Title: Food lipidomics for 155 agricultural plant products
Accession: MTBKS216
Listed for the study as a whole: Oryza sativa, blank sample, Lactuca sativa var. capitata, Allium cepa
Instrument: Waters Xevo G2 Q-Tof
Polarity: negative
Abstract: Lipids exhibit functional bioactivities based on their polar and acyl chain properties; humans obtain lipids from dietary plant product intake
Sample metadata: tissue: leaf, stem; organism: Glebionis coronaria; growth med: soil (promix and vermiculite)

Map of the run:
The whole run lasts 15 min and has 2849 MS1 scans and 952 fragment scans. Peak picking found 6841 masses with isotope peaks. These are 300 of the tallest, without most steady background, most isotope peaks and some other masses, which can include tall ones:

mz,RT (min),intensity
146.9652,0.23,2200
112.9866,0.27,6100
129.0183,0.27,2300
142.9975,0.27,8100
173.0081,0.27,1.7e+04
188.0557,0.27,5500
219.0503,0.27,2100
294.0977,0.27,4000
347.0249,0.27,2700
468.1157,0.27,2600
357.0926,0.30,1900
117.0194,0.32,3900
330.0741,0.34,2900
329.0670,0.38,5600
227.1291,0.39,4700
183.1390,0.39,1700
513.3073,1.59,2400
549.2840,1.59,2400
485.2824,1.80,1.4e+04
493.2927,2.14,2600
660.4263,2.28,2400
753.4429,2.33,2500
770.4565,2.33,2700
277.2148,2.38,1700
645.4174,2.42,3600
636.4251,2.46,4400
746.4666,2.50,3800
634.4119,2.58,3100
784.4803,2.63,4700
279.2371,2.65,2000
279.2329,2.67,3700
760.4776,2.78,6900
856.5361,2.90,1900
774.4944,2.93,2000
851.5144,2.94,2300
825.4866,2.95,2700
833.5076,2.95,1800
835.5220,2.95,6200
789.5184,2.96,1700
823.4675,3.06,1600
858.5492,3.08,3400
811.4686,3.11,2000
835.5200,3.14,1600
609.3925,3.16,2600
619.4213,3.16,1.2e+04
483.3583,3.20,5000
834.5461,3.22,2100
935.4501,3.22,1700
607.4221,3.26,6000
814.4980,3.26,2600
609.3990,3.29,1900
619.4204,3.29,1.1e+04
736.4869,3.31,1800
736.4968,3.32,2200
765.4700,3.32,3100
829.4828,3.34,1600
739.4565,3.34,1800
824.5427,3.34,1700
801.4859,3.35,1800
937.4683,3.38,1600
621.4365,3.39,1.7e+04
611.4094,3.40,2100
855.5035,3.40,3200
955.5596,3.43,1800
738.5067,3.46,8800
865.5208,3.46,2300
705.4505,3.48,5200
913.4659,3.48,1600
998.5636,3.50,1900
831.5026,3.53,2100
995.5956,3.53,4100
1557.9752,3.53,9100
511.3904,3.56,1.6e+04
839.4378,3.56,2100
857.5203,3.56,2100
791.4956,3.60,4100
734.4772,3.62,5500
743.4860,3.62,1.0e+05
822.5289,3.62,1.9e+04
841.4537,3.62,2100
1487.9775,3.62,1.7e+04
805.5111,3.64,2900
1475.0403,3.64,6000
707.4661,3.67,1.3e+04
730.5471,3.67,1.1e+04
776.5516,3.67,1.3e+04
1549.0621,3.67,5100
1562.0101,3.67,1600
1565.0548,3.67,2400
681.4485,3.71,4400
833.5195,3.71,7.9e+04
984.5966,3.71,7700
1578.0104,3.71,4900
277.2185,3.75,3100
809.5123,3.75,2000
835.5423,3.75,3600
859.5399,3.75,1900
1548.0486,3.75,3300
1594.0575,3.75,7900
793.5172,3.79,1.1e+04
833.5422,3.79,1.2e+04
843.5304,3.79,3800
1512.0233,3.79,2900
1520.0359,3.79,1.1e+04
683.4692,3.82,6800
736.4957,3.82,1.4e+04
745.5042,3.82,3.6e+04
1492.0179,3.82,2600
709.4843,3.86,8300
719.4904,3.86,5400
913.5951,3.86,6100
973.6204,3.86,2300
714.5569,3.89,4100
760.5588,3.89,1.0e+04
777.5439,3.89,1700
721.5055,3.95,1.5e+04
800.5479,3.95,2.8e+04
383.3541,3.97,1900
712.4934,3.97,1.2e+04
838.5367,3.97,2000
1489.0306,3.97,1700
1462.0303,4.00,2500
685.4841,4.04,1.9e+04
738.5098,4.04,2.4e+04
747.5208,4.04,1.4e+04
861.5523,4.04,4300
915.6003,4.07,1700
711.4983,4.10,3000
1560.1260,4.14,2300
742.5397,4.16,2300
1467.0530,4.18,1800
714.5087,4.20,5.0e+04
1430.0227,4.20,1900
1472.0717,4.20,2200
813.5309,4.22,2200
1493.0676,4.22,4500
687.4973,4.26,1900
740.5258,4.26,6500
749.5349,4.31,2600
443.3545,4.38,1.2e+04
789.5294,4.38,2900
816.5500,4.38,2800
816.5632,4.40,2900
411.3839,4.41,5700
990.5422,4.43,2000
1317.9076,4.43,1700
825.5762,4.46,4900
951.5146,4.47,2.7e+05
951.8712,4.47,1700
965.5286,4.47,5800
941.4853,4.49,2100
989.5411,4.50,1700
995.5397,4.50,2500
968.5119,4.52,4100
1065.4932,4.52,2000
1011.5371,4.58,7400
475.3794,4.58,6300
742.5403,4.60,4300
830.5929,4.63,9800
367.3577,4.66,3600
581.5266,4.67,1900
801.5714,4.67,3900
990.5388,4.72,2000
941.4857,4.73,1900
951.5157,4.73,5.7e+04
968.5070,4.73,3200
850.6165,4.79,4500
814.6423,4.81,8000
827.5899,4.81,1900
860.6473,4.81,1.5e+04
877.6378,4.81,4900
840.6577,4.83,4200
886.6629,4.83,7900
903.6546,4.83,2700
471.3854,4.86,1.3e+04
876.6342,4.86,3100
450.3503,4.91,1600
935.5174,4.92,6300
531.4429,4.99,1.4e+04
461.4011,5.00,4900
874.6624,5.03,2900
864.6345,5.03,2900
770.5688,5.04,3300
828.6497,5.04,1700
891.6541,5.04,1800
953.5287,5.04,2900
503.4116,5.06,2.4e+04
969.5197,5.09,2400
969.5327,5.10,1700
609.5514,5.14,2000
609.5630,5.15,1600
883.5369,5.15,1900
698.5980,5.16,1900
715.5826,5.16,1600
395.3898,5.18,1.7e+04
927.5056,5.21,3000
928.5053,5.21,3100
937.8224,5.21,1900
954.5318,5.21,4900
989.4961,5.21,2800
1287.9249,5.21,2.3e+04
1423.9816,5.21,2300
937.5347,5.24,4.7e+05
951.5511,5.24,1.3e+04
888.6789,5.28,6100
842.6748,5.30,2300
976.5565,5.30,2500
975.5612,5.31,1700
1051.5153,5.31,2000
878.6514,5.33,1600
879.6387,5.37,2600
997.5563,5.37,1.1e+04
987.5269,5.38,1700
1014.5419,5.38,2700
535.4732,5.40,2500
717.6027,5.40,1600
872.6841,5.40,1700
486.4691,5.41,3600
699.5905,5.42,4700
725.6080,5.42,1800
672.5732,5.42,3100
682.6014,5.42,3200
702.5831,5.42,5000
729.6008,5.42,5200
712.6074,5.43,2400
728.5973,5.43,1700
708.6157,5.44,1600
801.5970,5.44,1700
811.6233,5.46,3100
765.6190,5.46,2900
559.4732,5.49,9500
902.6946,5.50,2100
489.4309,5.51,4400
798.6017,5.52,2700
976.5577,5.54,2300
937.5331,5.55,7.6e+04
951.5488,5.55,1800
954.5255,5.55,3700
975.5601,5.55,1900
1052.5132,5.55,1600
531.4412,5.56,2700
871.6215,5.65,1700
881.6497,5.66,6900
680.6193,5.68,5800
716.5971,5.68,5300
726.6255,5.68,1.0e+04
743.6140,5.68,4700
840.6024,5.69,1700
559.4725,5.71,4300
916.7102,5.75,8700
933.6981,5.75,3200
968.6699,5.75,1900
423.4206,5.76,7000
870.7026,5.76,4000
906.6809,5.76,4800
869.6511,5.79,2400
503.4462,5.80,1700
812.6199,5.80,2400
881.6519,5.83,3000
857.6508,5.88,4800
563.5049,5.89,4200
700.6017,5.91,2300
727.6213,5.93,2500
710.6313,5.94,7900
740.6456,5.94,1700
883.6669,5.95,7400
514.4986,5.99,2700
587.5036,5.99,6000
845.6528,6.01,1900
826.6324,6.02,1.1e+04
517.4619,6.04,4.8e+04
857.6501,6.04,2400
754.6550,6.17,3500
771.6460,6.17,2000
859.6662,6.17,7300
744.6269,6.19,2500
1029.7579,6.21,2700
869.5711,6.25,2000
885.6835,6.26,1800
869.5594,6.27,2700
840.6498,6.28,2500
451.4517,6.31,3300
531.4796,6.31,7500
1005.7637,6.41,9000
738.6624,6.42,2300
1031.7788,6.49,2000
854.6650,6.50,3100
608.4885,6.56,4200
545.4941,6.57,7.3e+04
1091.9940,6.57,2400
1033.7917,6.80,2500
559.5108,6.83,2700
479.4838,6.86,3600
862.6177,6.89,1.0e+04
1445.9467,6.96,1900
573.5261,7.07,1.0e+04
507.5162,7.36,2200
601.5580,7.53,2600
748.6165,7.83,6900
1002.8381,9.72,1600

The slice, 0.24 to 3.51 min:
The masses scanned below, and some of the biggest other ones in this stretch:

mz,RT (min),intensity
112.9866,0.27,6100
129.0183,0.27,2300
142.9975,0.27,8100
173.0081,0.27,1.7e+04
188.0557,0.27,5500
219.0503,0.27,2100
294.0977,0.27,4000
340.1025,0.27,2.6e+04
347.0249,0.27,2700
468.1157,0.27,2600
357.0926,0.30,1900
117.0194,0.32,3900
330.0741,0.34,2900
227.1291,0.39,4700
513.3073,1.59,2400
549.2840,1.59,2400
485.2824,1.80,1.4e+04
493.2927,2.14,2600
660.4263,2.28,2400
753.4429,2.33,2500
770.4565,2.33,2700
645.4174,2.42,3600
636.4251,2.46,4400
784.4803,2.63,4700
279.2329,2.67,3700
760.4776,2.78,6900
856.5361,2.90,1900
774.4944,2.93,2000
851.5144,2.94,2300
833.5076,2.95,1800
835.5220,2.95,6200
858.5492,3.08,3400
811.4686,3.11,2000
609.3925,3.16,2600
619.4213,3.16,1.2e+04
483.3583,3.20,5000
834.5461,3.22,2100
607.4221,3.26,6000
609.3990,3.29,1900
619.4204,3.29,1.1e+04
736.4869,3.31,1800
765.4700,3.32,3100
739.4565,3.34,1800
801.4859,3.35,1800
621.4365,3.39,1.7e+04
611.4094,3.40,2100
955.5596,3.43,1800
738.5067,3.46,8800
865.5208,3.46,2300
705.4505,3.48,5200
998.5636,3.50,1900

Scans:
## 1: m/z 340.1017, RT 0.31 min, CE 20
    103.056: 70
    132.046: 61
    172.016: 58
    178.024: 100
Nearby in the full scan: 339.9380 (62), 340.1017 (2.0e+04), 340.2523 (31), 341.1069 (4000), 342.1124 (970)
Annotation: Tentative composition C15H18NO8-. A better scan would help confirm this. Confidence 0.80.
Peak assignments: 132.046: C8H6NO-; 103.056: C8H7-

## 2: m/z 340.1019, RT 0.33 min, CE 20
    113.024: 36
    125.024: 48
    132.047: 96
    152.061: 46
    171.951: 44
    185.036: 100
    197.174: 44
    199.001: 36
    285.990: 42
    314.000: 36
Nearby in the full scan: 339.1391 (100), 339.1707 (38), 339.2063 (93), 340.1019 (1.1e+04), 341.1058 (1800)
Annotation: Tentative composition C15H18NO8-. A better scan would help confirm this. Much of the strong signal is not assigned to this ion.

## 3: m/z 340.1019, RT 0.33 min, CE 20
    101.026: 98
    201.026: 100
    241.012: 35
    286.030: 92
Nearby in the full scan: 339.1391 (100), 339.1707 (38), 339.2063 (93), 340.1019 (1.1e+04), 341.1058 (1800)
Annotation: Tentative composition C15H18NO8-. A better scan would help confirm this. Confidence 0.79.
Peak assignments: 101.026: C4H5O3-

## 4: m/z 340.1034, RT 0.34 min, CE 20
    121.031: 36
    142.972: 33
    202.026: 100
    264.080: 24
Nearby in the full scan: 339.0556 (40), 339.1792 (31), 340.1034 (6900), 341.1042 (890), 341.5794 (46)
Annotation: Tentative composition C15H18NO8-. A better scan would help confirm this. Confidence 0.80.
Peak assignments: 121.031: C7H5O2-

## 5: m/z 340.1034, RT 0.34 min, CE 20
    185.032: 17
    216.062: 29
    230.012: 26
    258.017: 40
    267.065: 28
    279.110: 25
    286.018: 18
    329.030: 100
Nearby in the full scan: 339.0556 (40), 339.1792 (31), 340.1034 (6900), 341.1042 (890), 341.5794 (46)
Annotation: Tentative composition C15H18NO8-. A better scan would help confirm this. Much of the strong signal is not assigned to this ion.

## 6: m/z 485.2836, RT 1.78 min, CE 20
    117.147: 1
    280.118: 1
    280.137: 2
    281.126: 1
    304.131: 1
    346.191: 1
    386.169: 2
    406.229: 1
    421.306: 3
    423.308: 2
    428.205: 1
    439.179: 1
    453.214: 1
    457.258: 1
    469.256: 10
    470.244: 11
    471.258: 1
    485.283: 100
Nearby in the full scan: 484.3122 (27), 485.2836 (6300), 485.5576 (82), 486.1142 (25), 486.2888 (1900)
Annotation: Tentative composition C29H42O4P-. A better scan would help confirm this.

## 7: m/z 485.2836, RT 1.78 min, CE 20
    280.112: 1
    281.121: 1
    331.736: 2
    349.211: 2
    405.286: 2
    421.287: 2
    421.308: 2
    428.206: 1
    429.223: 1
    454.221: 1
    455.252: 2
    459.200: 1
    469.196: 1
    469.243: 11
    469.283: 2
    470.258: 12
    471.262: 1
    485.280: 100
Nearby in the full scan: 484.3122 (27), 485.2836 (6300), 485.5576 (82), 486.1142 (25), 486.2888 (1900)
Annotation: Tentative composition C29H42O4P-. A better scan would help confirm this.

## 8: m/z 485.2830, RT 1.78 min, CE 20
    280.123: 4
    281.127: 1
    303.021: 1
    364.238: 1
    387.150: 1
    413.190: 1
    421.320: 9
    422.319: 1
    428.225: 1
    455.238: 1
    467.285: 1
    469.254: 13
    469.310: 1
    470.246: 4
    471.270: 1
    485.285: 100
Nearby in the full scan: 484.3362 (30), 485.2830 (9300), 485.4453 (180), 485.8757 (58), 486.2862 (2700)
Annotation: Tentatively CC(C)(C)c1cc2c(c(C(C)(C)C)c1)OP(=O)(O)Oc1c(cc(C(C)(C)C)cc1C(C)(C)C)C2 (C29H43O4P, [M-H]-). A better scan would help confirm this. Confidence 0.58.
Peak assignments: 485.285: C29H42O4P- precursor; 471.270: C28H40O4P- (CH2 lost); 469.254: C28H38O4P- (CH4 lost); 455.238: C27H36O4P- (C2H6 lost); 413.190: C24H30O4P- (C5H12 lost)
Possible structures for C29H43O4P [M-H]- (probability): CC(C)(C)c1cc2c(c(C(C)(C)C)c1)OP(=O)(O)Oc1c(cc(C(C)(C)C)cc1C(C)(C)C)C2 0.58; none of these 0.42

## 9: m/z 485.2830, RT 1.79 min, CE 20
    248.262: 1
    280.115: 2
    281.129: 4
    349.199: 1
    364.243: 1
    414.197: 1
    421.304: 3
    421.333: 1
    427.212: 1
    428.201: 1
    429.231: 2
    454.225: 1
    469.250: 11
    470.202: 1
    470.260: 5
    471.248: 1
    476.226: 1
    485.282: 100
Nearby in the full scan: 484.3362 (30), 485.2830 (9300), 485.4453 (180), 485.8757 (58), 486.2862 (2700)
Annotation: Tentatively CC(C)(C)c1cc2c(c(C(C)(C)C)c1)OP(=O)(O)Oc1c(cc(C(C)(C)C)cc1C(C)(C)C)C2 (C29H43O4P, [M-H]-). A better scan would help confirm this. Confidence 0.58.
Peak assignments: 485.282: C29H42O4P- precursor; 469.250: C28H38O4P- (CH4 lost); 349.199: C27H25-; 281.129: C15H22O3P-
Possible structures for C29H43O4P [M-H]- (probability): CC(C)(C)c1cc2c(c(C(C)(C)C)c1)OP(=O)(O)Oc1c(cc(C(C)(C)C)cc1C(C)(C)C)C2 0.58; none of these 0.42

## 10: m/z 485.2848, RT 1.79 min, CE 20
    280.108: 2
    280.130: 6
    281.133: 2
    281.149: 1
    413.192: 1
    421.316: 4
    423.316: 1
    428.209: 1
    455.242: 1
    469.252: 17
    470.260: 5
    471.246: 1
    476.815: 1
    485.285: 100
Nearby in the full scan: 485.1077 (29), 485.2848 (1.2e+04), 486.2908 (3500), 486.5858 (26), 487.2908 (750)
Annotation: Tentatively CC(C)(C)c1cc2c(c(C(C)(C)C)c1)OP(=O)(O)Oc1c(cc(C(C)(C)C)cc1C(C)(C)C)C2 (C29H43O4P, [M-H]-). A better scan would help confirm this. Confidence 0.58.
Peak assignments: 485.285: C29H42O4P- precursor; 469.252: C28H38O4P- (CH4 lost); 413.192: C24H30O4P- (C5H12 lost)
Possible structures for C29H43O4P [M-H]- (probability): CC(C)(C)c1cc2c(c(C(C)(C)C)c1)OP(=O)(O)Oc1c(cc(C(C)(C)C)cc1C(C)(C)C)C2 0.58; none of these 0.42

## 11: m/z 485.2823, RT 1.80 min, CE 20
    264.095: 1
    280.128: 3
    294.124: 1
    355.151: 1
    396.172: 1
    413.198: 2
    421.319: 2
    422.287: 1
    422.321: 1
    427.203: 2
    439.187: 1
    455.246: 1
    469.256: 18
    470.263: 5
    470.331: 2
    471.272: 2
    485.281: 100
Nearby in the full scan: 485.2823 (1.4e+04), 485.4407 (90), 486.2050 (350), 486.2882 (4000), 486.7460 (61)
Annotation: Tentatively CC(C)(C)c1cc2c(c(C(C)(C)C)c1)OP(=O)(O)Oc1c(cc(C(C)(C)C)cc1C(C)(C)C)C2 (C29H43O4P, [M-H]-). A better scan would help confirm this. Confidence 0.58.
Peak assignments: 485.281: C29H42O4P- precursor; 471.272: C28H40O4P- (CH2 lost); 469.256: C28H38O4P- (CH4 lost); 427.203: C25H32O4P- (C4H10 lost)
Possible structures for C29H43O4P [M-H]- (probability): CC(C)(C)c1cc2c(c(C(C)(C)C)c1)OP(=O)(O)Oc1c(cc(C(C)(C)C)cc1C(C)(C)C)C2 0.58; none of these 0.42

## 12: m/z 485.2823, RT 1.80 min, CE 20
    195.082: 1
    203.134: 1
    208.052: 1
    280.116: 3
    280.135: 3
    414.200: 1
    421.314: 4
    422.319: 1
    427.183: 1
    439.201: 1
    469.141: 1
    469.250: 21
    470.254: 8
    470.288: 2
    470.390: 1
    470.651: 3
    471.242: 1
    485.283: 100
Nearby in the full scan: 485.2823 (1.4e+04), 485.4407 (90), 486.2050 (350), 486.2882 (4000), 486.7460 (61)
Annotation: Tentatively CC(C)(C)c1cc2c(c(C(C)(C)C)c1)OP(=O)(O)Oc1c(cc(C(C)(C)C)cc1C(C)(C)C)C2 (C29H43O4P, [M-H]-). A better scan would help confirm this. Confidence 0.58.
Peak assignments: 485.283: C29H42O4P- precursor; 469.250: C28H38O4P- (CH4 lost); 195.082: C14H11O-
Possible structures for C29H43O4P [M-H]- (probability): CC(C)(C)c1cc2c(c(C(C)(C)C)c1)OP(=O)(O)Oc1c(cc(C(C)(C)C)cc1C(C)(C)C)C2 0.58; none of these 0.42

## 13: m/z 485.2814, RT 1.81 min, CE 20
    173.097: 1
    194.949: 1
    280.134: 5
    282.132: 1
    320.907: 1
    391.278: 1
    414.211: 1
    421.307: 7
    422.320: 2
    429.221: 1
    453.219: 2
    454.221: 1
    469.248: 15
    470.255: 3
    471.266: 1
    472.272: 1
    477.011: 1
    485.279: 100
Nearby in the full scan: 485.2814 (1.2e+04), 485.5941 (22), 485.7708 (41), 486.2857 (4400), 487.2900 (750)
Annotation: Tentatively CC(C)(C)c1cc2c(c(C(C)(C)C)c1)OP(=O)(O)Oc1c(cc(C(C)(C)C)cc1C(C)(C)C)C2 (C29H43O4P, [M-H]-). A better scan would help confirm this. Confidence 0.58.
Peak assignments: 485.279: C29H42O4P- precursor; 471.266: C28H40O4P- (CH2 lost); 469.248: C28H38O4P- (CH4 lost); 429.221: C25H34O4P- (C4H8 lost); 173.097: C12H13O-
Possible structures for C29H43O4P [M-H]- (probability): CC(C)(C)c1cc2c(c(C(C)(C)C)c1)OP(=O)(O)Oc1c(cc(C(C)(C)C)cc1C(C)(C)C)C2 0.58; none of these 0.42

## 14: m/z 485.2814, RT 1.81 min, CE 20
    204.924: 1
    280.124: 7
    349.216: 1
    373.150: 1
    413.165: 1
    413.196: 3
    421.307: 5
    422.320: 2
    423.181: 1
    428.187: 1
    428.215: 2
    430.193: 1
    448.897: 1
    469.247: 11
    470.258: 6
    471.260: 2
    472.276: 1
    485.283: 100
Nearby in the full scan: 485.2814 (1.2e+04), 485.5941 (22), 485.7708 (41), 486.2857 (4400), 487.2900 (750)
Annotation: Tentatively CC(C)(C)c1cc2c(c(C(C)(C)C)c1)OP(=O)(O)Oc1c(cc(C(C)(C)C)cc1C(C)(C)C)C2 (C29H43O4P, [M-H]-). A better scan would help confirm this. Confidence 0.58.
Peak assignments: 485.283: C29H42O4P- precursor; 469.247: C28H38O4P- (CH4 lost)
Possible structures for C29H43O4P [M-H]- (probability): CC(C)(C)c1cc2c(c(C(C)(C)C)c1)OP(=O)(O)Oc1c(cc(C(C)(C)C)cc1C(C)(C)C)C2 0.58; none of these 0.42

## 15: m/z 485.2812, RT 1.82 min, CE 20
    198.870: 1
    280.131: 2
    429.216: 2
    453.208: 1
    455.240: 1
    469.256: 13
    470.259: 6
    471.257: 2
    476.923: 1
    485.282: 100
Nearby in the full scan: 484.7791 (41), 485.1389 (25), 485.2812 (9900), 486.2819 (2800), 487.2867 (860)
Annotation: Tentatively CC(C)(C)c1cc2c(c(C(C)(C)C)c1)OP(=O)(O)Oc1c(cc(C(C)(C)C)cc1C(C)(C)C)C2 (C29H43O4P, [M-H]-). A better scan would help confirm this. Confidence 0.58.
Peak assignments: 485.282: C29H42O4P- precursor; 469.256: C28H38O4P- (CH4 lost); 455.240: C27H36O4P- (C2H6 lost); 429.216: C25H34O4P- (C4H8 lost)
Possible structures for C29H43O4P [M-H]- (probability): CC(C)(C)c1cc2c(c(C(C)(C)C)c1)OP(=O)(O)Oc1c(cc(C(C)(C)C)cc1C(C)(C)C)C2 0.58; none of these 0.42

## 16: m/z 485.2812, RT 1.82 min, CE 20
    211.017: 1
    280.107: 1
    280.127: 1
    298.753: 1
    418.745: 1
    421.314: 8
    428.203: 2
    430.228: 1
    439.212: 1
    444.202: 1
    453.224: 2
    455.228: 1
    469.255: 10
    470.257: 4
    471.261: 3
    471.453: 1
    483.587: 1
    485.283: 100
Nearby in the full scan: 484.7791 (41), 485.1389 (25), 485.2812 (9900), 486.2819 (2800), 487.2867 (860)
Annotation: Tentative composition C29H42O4P-. A better scan would help confirm this.

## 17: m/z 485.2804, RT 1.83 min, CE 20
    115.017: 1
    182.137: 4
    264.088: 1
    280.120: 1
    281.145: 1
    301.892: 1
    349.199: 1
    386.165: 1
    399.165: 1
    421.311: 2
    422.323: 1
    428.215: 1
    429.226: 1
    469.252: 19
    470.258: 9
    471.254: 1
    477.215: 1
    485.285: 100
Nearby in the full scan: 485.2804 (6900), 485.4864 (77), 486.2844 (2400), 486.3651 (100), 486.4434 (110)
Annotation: Tentatively CC(C)(C)c1cc2c(c(C(C)(C)C)c1)OP(=O)(O)Oc1c(cc(C(C)(C)C)cc1C(C)(C)C)C2 (C29H43O4P, [M-H]-). A better scan would help confirm this. Confidence 0.58.
Peak assignments: 485.285: C29H42O4P- precursor; 469.252: C28H38O4P- (CH4 lost)
Possible structures for C29H43O4P [M-H]- (probability): CC(C)(C)c1cc2c(c(C(C)(C)C)c1)OP(=O)(O)Oc1c(cc(C(C)(C)C)cc1C(C)(C)C)C2 0.58; none of these 0.42

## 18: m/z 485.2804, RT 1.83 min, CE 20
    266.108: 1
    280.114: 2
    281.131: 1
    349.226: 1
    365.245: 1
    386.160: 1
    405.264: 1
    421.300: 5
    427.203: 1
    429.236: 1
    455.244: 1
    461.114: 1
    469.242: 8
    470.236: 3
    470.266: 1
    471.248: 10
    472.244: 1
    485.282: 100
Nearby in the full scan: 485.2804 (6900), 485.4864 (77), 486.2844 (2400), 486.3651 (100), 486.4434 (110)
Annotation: Tentative composition C29H42O4P-. A better scan would help confirm this.

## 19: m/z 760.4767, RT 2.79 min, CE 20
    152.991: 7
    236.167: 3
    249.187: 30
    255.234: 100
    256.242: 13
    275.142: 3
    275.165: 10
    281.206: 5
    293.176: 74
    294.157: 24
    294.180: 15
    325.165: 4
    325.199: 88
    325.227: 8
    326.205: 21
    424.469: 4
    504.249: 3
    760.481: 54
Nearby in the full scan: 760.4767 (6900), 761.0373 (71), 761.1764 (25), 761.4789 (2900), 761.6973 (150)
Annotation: Ion C39H71NO11P-, likely [M-H]- of C39H72NO11P; structure open. Confidence 0.94. Likely class: Glycerophospholipids.
Peak assignments: 760.481: C39H71NO11P- precursor; 325.165: C17H25O6-; 294.157: C12H24NO7-; 293.176: C17H25O4-; 275.165: C17H23O3-; 255.234: C16H31O2-; 249.187: C16H25O2-

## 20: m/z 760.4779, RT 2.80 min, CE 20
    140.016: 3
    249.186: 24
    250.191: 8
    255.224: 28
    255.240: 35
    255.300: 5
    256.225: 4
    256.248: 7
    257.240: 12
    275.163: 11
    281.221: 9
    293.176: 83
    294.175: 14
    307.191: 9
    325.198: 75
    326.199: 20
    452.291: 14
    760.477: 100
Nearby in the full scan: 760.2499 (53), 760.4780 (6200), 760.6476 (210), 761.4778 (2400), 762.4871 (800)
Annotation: Probably PE 34:3;O3, C39H72NO11P, as [M-H]-. Confidence 0.84.
Peak assignments: 760.477: C39H71NO11P- precursor; 307.191: C18H27O4-; 293.176: C17H25O4-; 275.163: C17H23O3-; 249.186: C16H25O2-

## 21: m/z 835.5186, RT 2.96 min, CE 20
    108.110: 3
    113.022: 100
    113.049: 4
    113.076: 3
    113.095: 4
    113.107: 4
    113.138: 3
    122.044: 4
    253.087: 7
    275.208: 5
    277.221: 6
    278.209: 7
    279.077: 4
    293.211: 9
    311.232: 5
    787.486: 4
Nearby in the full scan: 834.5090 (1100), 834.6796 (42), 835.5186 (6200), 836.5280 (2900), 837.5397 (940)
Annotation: Tentative composition C46H76O11P-. A better scan would help confirm this. Much of the strong signal is not assigned to this ion.

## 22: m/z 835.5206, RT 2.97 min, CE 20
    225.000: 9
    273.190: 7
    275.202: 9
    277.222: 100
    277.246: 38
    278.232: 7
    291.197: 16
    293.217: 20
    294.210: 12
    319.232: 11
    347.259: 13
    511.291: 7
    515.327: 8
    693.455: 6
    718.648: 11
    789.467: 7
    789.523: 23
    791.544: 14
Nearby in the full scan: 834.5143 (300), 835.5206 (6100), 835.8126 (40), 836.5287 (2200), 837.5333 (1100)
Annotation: Tentative composition C46H76O11P-. A better scan would help confirm this. Much of the strong signal is not assigned to this ion.

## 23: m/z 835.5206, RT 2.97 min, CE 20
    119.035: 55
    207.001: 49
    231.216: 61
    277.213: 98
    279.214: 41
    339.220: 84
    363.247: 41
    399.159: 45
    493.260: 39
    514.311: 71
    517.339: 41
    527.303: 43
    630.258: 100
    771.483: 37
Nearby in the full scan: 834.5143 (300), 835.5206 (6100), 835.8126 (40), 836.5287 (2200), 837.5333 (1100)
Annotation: Tentative composition C46H76O11P-. A better scan would help confirm this. Confidence 0.70.
Peak assignments: 771.483: C41H72O11P- (C5H4 lost); 339.220: C19H31O5-; 279.214: C21H27-; 119.035: C4H7O4-

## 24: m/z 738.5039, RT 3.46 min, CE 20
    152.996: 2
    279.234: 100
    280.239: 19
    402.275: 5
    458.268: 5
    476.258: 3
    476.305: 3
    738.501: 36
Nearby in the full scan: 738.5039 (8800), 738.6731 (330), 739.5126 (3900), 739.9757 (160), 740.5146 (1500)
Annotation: Ion C41H73NO8P-, likely [M-H]- of C41H74NO8P; structure open. Confidence 0.99. Likely class: Glycerophospholipids.
Peak assignments: 738.501: C41H73NO8P- precursor; 458.268: C23H41NO6P-; 279.234: C18H31O2-

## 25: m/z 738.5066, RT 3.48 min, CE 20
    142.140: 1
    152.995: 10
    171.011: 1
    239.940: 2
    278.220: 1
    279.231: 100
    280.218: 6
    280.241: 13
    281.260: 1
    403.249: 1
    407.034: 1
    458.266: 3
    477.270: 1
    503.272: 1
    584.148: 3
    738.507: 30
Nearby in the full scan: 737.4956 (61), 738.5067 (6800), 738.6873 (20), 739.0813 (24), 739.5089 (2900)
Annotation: Ion C41H73NO8P-, likely [M-H]- of C41H74NO8P; structure open. Confidence 0.98. Likely class: Glycerophospholipids.
Peak assignments: 738.507: C41H73NO8P- precursor; 279.231: C18H31O2-; 152.995: C3H6O5P-

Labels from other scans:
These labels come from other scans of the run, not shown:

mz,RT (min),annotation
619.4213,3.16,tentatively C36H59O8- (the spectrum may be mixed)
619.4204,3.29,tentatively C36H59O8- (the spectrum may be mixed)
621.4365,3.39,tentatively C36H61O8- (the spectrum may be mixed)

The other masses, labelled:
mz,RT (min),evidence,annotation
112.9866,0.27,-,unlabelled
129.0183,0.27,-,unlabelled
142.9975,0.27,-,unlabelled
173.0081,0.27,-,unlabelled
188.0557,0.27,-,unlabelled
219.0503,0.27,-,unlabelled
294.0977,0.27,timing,probably [M-H]- of the molecule that gives 340.1025 (tentatively C14H17NO6)
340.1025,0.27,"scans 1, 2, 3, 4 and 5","tentatively C15H18NO8-, which with 294.0977 and 357.0926 fits [M+HCOO]- of C14H17NO6"
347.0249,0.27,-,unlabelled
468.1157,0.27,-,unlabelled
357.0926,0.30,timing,probably [M+NO3]- of the molecule that gives 340.1025 (tentatively C14H17NO6)
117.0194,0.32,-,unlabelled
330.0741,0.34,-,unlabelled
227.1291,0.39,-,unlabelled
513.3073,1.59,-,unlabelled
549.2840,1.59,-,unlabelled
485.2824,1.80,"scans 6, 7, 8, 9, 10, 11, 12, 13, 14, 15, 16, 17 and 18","tentatively CC(C)(C)c1cc2c(c(C(C)(C)C)c1)OP(=O)(O)Oc1c(cc(C(C)(C)C)cc1C(C)(C)C)C2, C29H43O4P [M-H]-, usually a lab contaminant"
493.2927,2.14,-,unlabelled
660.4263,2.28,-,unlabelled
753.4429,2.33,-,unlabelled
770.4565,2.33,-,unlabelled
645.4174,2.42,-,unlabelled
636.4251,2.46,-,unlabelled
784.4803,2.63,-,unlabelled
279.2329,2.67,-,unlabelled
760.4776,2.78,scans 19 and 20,"likely PE 34:3;O3, C39H72NO11P [M-H]-"
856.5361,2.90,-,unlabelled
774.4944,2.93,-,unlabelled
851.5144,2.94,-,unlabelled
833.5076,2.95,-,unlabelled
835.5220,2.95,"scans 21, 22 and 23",tentatively C46H76O11P- (the spectrum may be mixed)
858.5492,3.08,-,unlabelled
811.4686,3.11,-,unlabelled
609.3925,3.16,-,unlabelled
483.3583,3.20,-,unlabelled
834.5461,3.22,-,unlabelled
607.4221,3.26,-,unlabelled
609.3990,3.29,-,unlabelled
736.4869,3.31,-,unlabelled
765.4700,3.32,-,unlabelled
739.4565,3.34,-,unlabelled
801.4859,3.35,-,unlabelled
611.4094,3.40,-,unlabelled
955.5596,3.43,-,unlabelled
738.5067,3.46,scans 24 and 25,probably C41H74NO8P [M-H]-
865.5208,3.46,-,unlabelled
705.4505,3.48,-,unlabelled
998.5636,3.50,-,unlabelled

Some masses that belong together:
- At 0.27 min, 3 masses probably come from one molecule, C14H17NO6: 340.1025 [M+HCOO]-, 294.0977 [M-H]- and 357.0926 [M+NO3]-.